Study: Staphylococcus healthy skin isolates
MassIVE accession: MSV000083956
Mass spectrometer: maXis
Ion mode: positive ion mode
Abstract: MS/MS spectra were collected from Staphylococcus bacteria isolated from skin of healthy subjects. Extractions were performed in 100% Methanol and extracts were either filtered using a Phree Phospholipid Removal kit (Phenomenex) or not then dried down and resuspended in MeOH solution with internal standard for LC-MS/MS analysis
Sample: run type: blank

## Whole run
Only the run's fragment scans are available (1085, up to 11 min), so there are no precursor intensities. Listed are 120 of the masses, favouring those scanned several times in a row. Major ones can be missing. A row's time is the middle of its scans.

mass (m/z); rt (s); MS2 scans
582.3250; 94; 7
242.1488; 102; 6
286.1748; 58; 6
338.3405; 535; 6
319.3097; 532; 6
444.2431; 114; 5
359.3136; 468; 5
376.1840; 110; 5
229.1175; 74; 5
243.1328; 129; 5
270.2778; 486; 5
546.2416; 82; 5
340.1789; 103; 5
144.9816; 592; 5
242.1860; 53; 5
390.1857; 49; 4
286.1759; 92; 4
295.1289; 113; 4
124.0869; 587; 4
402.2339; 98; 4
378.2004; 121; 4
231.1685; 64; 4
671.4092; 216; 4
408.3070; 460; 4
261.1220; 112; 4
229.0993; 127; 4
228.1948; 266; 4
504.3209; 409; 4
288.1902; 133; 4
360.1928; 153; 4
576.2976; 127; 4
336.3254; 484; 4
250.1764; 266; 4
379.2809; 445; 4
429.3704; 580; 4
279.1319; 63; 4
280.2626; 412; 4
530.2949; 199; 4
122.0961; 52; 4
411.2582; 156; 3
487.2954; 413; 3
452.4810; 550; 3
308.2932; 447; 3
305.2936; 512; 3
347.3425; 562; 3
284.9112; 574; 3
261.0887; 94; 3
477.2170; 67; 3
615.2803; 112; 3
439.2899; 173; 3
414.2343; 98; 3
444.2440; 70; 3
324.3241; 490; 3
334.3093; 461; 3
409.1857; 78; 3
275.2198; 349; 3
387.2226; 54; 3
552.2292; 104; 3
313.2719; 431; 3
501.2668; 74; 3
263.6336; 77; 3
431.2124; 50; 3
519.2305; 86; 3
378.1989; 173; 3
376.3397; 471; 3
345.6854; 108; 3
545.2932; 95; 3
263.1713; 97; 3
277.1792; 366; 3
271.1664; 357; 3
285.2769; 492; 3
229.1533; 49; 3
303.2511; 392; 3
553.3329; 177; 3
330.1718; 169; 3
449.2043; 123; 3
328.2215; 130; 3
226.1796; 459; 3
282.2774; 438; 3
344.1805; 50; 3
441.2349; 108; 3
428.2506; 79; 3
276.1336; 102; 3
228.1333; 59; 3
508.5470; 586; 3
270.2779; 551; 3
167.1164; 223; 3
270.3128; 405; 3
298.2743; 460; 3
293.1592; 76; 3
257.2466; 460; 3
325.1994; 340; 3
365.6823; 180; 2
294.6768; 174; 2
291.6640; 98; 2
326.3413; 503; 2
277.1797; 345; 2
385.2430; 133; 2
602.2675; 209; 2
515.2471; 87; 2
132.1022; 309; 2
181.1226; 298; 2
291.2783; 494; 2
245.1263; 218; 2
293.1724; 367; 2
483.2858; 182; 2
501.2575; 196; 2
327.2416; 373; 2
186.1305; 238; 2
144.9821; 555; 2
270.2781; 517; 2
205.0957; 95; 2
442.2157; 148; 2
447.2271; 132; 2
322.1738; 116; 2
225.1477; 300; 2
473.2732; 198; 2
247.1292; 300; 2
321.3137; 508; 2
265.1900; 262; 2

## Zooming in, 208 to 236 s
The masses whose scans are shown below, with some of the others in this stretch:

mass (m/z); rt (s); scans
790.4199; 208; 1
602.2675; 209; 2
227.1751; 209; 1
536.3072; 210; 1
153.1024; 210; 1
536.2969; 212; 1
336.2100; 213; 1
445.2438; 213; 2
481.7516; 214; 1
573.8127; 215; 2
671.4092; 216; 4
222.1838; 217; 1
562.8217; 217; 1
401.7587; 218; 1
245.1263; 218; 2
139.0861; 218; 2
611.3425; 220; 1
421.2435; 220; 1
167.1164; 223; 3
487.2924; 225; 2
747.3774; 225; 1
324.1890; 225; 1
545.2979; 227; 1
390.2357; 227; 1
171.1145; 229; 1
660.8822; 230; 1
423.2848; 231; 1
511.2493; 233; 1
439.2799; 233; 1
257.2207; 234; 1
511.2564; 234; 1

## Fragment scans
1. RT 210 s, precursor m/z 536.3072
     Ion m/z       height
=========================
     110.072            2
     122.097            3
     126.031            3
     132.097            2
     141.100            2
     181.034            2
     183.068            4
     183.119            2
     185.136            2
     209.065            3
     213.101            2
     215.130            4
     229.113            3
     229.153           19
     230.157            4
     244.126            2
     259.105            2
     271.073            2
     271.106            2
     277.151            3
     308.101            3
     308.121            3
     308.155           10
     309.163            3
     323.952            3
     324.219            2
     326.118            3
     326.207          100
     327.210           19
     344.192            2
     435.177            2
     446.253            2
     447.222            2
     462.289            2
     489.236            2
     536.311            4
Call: Tentative composition C26H42N5O7+.
Peaks:
  m/z 229.153 C11H21N2O3+
  m/z 308.155 C10H22N5O6+
  m/z 536.311 precursor

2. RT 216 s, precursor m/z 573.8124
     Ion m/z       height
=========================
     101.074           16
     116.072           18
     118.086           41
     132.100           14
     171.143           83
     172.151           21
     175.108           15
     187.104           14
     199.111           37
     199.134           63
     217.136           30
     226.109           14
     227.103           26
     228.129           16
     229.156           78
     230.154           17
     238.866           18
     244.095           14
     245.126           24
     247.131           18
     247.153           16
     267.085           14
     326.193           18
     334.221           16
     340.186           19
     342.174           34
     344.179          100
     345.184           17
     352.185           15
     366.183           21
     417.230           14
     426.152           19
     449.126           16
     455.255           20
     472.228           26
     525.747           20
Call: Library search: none. No confident formula. By mass alone: 118.086 C5H12NO2+, 116.072 C5H10NO2+.

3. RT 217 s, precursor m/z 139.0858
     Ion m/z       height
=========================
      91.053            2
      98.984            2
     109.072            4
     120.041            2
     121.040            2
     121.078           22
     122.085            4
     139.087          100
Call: Ion formula C7H11N2O+; adduct and structure open. This scan alone may not settle the call.

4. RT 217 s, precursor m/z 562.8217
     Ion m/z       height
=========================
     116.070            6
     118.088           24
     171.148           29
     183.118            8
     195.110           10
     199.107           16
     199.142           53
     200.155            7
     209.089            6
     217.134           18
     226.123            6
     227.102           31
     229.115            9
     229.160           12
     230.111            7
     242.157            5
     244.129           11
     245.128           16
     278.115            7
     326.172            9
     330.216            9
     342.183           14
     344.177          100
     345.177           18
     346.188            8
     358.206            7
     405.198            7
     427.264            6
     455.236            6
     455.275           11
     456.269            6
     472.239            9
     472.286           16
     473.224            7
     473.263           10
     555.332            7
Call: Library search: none. No confident formula. By mass alone: 118.088 C5H12NO2+, 116.070 C5H10NO2+.

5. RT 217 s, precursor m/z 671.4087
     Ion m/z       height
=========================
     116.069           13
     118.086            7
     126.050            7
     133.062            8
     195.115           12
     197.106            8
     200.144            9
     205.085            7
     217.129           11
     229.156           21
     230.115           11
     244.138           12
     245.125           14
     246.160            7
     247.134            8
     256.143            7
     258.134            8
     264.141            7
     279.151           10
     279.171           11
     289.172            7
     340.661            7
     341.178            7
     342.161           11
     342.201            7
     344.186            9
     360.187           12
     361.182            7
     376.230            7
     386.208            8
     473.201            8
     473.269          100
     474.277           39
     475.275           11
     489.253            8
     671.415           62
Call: Tentatively CC(C)CC(NC(=O)C(Cc1ccccc1)NC(=O)C1CCCN1C(=O)C1CCCN1C(=O)C(NC(=O)C(N)C(C)C)C(C)C)C(=O)O or a related isomer (C35H54N6O7, [M+H]+). Class: Polypeptides. This scan alone may not settle the call.
Peaks:
  m/z 118.086 C5H12NO2+
  m/z 133.062 C4H9N2O3+
  m/z 195.115 C15H15+
  m/z 197.106 C13H13N2+
  m/z 200.144 C14H18N+
  m/z 217.129 C8H17N4O3+
  m/z 229.156 C11H21N2O3+
  m/z 244.138 C9H18N5O3+
  m/z 245.125 C9H17N4O4+
  m/z 246.160 C14H20N3O+
  m/z 247.134 C15H19O3+
  m/z 256.143 C15H18N3O+
  m/z 279.151 C18H19N2O+
  m/z 360.187 C14H26N5O6+
  m/z 386.208 C21H28N3O4+
  m/z 473.201 C23H29N4O7+
  m/z 489.253 C26H37N2O7+
  m/z 671.415 precursor

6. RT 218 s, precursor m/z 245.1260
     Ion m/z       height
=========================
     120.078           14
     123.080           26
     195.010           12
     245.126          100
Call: Tentatively cyclo(L-Phe-D-Pro), O=C1NC(Cc2ccccc2)C(=O)N2CCCC12 or a related isomer (C14H16N2O2, [M+H]+). This scan alone may not settle the call.
Peaks:
  m/z 123.080 C8H11O+
  m/z 245.126 precursor

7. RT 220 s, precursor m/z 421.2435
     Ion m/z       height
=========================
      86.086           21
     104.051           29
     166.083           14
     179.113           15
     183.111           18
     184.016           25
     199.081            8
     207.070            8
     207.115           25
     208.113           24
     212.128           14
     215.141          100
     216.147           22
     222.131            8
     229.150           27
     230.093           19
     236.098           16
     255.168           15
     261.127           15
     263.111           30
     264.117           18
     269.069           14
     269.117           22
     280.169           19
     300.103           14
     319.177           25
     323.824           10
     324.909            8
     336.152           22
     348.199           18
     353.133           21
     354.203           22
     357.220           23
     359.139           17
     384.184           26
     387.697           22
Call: C21H33N4O5+; most likely C21H32N4O5 as [M+H]+. No structure assigned. Class: Carboxylic acids and derivatives. This scan alone may not settle the call.
Peaks:
  m/z 104.051 C7H6N+
  m/z 166.083 C4H12N3O4+
  m/z 179.113 C5H15N4O3+
  m/z 199.081 C7H11N4O3+
  m/z 207.070 C5H11N4O5+
  m/z 207.115 C16H15+
  m/z 208.113 C15H14N+
  m/z 212.128 C11H18NO3+
  m/z 230.093 C12H12N3O2+
  m/z 261.127 C19H17O+
  m/z 263.111 C12H15N4O3+
  m/z 280.169 C19H22NO+
  m/z 319.177 C16H23N4O3+
  m/z 336.152 C16H22N3O5+ (loss of C5H11N)
  m/z 354.203 C17H28N3O5+ (loss of C4H5N)

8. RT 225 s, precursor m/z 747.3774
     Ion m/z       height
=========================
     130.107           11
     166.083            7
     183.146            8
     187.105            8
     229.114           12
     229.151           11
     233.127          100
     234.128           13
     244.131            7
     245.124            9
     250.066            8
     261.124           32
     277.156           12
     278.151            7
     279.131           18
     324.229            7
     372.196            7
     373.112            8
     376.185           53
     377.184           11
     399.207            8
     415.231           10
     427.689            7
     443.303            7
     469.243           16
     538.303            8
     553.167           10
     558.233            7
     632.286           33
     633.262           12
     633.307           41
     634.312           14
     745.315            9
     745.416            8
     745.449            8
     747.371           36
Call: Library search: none. No confident formula.

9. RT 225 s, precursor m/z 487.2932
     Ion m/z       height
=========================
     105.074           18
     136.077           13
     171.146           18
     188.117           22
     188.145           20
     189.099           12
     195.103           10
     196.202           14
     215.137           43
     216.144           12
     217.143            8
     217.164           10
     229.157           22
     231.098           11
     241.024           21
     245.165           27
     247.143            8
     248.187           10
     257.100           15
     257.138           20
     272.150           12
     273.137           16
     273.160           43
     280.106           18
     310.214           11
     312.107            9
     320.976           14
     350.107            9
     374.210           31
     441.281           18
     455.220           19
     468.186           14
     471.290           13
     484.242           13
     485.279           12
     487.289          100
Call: C26H39N4O5+; most likely C26H38N4O5 as [M+H]+. No structure assigned. This scan alone may not settle the call.
Peaks:
  m/z 136.077 C8H10NO+
  m/z 188.117 C11H14N3+
  m/z 189.099 C6H13N4O3+
  m/z 195.103 C11H15O3+
  m/z 215.137 C10H19N2O3+
  m/z 217.164 C9H21N4O2+
  m/z 229.157 C16H21O+
  m/z 231.098 C9H15N2O5+
  m/z 245.165 C15H21N2O+
  m/z 247.143 C14H19N2O2+
  m/z 248.187 C12H26NO4+
  m/z 272.150 C13H22NO5+
  m/z 273.137 C14H17N4O2+
  m/z 273.160 C16H21N2O2+
  m/z 441.281 C25H37N4O3+ (loss of CH2O2)
  m/z 487.289 precursor

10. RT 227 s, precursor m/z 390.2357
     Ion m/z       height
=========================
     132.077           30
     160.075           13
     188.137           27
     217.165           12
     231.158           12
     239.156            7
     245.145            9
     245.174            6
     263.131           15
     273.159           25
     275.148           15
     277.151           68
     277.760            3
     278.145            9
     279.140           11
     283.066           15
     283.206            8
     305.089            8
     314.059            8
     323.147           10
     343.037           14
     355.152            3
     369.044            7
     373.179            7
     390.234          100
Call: Tentative composition C21H32N3O4+. This scan alone may not settle the call.
Peaks:
  m/z 132.077 C4H10N3O2+
  m/z 160.075 C10H10NO+
  m/z 188.137 C8H18N3O2+
  m/z 231.158 C12H23O4+
  m/z 239.156 C16H19N2+
  m/z 245.174 C13H25O4+
  m/z 273.159 C16H21N2O2+
  m/z 277.151 C15H21N2O3+
  m/z 279.140 C19H19O2+
  m/z 283.206 C20H27O+
  m/z 390.234 precursor

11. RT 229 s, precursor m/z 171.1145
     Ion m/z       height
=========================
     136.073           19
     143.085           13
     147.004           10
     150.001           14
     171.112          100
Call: Tentative composition C8H15N2O2+. This ion alone may not settle the call.

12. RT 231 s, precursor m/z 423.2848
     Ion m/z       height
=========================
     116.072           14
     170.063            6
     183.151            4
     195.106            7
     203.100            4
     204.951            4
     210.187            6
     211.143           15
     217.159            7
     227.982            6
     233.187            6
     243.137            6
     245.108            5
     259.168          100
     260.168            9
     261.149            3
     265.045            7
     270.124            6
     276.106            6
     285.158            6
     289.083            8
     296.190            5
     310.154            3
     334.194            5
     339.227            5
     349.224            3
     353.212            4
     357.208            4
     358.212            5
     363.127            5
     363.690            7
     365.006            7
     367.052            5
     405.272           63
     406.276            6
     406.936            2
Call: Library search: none. No confident formula. Losses from the precursor: H2O to 405.272. By mass alone: 116.072 C5H10NO2+.

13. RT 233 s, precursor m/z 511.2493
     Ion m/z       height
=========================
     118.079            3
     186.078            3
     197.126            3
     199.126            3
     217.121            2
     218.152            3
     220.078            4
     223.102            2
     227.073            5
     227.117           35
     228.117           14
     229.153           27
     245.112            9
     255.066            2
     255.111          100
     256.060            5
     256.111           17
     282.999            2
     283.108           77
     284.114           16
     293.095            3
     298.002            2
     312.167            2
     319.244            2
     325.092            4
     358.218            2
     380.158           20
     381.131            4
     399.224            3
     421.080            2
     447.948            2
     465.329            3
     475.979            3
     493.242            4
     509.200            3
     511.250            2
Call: Tentative composition C27H35N4O6+.
Peaks:
  m/z 227.117 C14H15N2O+
  m/z 228.117 C6H18N3O6+
  m/z 229.153 C11H21N2O3+
  m/z 245.112 C10H17N2O5+
  m/z 256.060 C14H10NO4+
  m/z 256.111 C19H14N+
  m/z 283.108 C16H15N2O3+
  m/z 380.158 C21H22N3O4+
  m/z 381.131 C22H21O6+
  m/z 511.250 precursor

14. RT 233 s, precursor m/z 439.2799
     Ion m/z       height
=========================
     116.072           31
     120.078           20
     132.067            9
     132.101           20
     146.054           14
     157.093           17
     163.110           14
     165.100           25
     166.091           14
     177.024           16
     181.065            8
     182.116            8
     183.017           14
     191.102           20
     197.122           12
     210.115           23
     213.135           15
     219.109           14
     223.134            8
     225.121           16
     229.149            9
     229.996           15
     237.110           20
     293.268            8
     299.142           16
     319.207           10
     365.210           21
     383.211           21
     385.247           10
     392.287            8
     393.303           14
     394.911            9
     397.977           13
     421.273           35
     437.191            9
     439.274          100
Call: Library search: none. No confident formula. Losses from the precursor: H2O to 421.273, 3 H2O to 385.247. By mass alone: 116.072 C5H10NO2+.

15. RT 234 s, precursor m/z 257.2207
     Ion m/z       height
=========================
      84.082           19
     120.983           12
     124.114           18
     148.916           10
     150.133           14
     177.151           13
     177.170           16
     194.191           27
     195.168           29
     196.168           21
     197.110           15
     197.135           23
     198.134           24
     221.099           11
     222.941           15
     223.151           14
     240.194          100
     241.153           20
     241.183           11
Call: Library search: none. Tentative formulas, best first: C14H29N2O2+, score 0.75. The first would be C14H28N2O2 as [M+H]+. Under C14H29N2O2+: assigned product ions: 240.194 C14H26NO2+, 196.168 C12H22NO+, 194.191 C13H24N+, 84.082 C5H10N+. Losses from the precursor: NH3 to 240.194.

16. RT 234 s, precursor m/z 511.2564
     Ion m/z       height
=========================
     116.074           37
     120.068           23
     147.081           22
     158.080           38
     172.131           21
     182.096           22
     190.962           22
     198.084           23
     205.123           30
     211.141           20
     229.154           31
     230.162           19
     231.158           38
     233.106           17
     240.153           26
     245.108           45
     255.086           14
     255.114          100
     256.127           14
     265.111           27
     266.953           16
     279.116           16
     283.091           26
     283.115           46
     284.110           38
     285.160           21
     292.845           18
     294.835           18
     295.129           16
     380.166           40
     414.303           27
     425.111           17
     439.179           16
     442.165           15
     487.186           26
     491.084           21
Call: C27H35N4O6+; most likely C27H34N4O6 as [M+H]+. No structure assigned. This scan alone may not settle the call.
Peaks:
  m/z 147.081 C10H11O+
  m/z 182.096 C13H12N+
  m/z 205.123 C13H17O2+
  m/z 211.141 C6H19N4O4+
  m/z 229.154 C11H21N2O3+
  m/z 233.106 C16H13N2+
  m/z 240.153 C8H22N3O5+
  m/z 245.108 C17H13N2+
  m/z 256.127 C11H18N3O4+
  m/z 265.111 C8H17N4O6+
  m/z 283.091 C12H15N2O6+
  m/z 284.110 C13H18NO6+
  m/z 285.160 C17H21N2O2+
  m/z 380.166 C26H22NO2+

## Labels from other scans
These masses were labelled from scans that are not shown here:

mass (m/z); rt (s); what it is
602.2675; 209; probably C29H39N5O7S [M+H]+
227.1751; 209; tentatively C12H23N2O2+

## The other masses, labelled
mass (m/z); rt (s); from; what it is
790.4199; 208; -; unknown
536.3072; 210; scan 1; tentatively C26H42N5O7+
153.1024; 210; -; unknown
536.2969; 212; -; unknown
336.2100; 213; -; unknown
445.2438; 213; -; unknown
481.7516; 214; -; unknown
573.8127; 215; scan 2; unknown
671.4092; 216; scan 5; tentatively CC(C)CC(NC(=O)C(Cc1ccccc1)NC(=O)C1CCCN1C(=O)C1CCCN1C(=O)C(NC(=O)C(N)C(C)C)C(C)C)C(=O)O or an isomer, C35H54N6O7 [M+H]+
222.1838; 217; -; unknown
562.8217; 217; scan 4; unknown
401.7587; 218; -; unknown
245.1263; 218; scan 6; tentatively cyclo(L-Phe-D-Pro) or an isomer, C14H16N2O2 [M+H]+
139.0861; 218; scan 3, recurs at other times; probably C7H11N2O+ (perhaps background, or a peak's tail)
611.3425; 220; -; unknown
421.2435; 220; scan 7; probably C21H32N4O5 [M+H]+
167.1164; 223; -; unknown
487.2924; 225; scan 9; probably C26H38N4O5 [M+H]+
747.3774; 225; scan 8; unknown
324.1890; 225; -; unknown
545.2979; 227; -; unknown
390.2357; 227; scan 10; tentatively C21H32N3O4+
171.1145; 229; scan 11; tentatively C8H15N2O2+
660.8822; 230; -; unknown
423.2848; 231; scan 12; unknown
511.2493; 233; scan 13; tentatively C27H35N4O6+
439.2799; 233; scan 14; unknown
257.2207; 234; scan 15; unknown
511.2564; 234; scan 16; probably C27H34N4O6 [M+H]+